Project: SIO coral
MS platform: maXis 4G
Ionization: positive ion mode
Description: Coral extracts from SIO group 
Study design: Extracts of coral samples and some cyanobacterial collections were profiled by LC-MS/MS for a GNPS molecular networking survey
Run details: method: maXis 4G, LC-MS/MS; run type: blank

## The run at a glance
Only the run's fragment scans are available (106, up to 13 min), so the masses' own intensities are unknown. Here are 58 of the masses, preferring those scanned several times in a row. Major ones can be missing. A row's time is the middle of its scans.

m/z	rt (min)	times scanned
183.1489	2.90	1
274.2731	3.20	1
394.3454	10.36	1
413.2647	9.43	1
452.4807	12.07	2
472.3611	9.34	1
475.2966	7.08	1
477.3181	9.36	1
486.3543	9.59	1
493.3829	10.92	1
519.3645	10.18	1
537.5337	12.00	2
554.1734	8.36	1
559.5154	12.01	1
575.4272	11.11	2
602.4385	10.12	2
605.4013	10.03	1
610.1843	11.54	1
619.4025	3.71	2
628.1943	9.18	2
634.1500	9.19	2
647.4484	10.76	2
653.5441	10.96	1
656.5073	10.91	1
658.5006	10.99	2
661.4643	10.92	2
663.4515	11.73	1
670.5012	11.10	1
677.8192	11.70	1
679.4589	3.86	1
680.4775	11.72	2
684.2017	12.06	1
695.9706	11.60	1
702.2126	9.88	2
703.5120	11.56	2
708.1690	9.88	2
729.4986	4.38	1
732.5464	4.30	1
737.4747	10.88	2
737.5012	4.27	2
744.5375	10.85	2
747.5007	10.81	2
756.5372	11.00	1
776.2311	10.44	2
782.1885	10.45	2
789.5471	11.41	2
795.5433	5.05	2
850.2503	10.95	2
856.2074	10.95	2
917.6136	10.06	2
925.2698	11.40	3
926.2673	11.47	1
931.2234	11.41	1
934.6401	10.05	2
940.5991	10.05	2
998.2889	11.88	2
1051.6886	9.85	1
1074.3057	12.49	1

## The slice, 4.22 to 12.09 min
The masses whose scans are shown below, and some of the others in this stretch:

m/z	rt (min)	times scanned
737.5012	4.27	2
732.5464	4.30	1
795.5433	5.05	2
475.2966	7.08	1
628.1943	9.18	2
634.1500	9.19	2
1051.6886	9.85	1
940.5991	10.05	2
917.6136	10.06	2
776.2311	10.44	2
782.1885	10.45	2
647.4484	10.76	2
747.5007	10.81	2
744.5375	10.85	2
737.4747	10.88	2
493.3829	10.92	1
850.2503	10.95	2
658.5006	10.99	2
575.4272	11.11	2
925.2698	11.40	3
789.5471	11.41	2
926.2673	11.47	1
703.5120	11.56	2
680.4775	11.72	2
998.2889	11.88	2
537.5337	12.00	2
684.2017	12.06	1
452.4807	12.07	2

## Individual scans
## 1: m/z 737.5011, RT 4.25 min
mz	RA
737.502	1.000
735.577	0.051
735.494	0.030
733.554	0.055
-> Best ion formula, uncertain: C36H74NaO13+. Another ion of the same compound would help confirm this.

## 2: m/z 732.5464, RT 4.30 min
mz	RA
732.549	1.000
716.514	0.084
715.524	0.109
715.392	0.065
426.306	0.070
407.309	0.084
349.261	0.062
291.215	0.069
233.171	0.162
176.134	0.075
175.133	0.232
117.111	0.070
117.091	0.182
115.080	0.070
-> Best ion formula, uncertain: C36H78NO13+. Confidence 0.76. Likely class: Organooxygen compounds.
Annotated peaks: 117.091 = C6H13O2+; 175.133 = C9H19O3+; 291.215 = C15H31O5+; 349.261 = C21H35NO3+•; 426.306 = C20H44NO8+; 716.514 = C35H74NO13+ (loss of CH4); 732.549 = C36H78NO13+ (precursor)

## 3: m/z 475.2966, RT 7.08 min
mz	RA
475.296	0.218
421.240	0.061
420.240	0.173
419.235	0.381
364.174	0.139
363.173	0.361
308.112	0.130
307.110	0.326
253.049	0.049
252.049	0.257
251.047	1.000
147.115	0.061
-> Ion C28H44O4P+, likely [M+H]+ of C28H43O4P; structure open.

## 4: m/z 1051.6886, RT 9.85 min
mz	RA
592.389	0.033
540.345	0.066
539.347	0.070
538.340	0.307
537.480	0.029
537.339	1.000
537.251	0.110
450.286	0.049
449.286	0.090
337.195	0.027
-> Composition C56H100NaO16+; not identified further. Some main peaks are unassigned, so the spectrum may be mixed.

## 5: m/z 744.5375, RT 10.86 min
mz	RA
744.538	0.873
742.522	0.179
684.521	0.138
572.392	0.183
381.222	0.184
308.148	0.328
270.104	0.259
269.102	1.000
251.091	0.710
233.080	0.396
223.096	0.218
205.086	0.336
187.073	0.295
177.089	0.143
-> Tentative formulas, best first: C42H75NNaO8+, score 0.14.

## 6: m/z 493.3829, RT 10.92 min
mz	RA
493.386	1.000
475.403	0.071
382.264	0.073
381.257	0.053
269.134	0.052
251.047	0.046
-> Best ion formula, uncertain: C28H54NaO5+. A better scan would help confirm this.

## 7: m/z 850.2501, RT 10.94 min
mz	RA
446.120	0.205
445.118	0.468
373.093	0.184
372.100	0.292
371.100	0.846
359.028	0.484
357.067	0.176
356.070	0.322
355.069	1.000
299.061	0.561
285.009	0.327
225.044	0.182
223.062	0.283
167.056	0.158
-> Reads as siloxane background ion. Confidence 0.95.

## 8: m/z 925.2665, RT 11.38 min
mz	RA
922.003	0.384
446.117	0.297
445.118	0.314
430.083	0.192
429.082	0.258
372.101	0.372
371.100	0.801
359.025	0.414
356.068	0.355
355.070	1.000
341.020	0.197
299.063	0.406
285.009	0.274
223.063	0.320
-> Reads as siloxane background ion. Confidence 0.95.

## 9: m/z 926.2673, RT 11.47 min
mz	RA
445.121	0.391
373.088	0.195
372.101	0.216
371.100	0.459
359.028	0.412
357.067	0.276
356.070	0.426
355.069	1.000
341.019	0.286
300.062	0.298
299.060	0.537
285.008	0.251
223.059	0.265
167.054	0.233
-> Reads as siloxane background ion. Confidence 0.95.

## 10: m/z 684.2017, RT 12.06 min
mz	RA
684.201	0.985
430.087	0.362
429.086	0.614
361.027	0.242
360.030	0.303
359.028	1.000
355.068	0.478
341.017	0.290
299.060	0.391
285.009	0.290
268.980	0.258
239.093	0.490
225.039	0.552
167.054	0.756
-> Reads as siloxane background ion. Confidence 0.95.

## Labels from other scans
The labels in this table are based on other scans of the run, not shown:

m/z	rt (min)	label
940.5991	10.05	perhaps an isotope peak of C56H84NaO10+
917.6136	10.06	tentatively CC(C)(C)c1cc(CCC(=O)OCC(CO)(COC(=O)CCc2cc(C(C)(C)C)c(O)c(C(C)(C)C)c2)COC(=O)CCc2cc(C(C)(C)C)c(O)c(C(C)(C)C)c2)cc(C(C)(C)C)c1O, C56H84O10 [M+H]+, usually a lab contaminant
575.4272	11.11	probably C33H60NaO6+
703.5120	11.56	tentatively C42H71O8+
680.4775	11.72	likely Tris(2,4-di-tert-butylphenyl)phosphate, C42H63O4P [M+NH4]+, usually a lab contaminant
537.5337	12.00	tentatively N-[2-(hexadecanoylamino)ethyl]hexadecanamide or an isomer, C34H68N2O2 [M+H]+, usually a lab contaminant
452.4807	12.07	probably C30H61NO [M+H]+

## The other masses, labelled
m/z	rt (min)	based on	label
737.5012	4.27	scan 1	tentatively C36H74NaO13+
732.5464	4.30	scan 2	tentatively C36H78NO13+
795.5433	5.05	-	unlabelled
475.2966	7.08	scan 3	probably C28H43O4P [M+H]+
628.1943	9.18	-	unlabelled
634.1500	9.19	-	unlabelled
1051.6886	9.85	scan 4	probably C56H100NaO16+ (the spectrum may be mixed)
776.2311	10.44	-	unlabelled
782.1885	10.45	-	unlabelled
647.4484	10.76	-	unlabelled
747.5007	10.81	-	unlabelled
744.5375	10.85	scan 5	unlabelled
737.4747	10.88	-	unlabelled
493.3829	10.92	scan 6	tentatively C28H54NaO5+
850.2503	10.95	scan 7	probably a siloxane background ion
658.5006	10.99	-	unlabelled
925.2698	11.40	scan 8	probably a siloxane background ion
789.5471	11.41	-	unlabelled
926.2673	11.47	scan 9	probably a siloxane background ion
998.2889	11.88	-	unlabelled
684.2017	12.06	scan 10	probably a siloxane background ion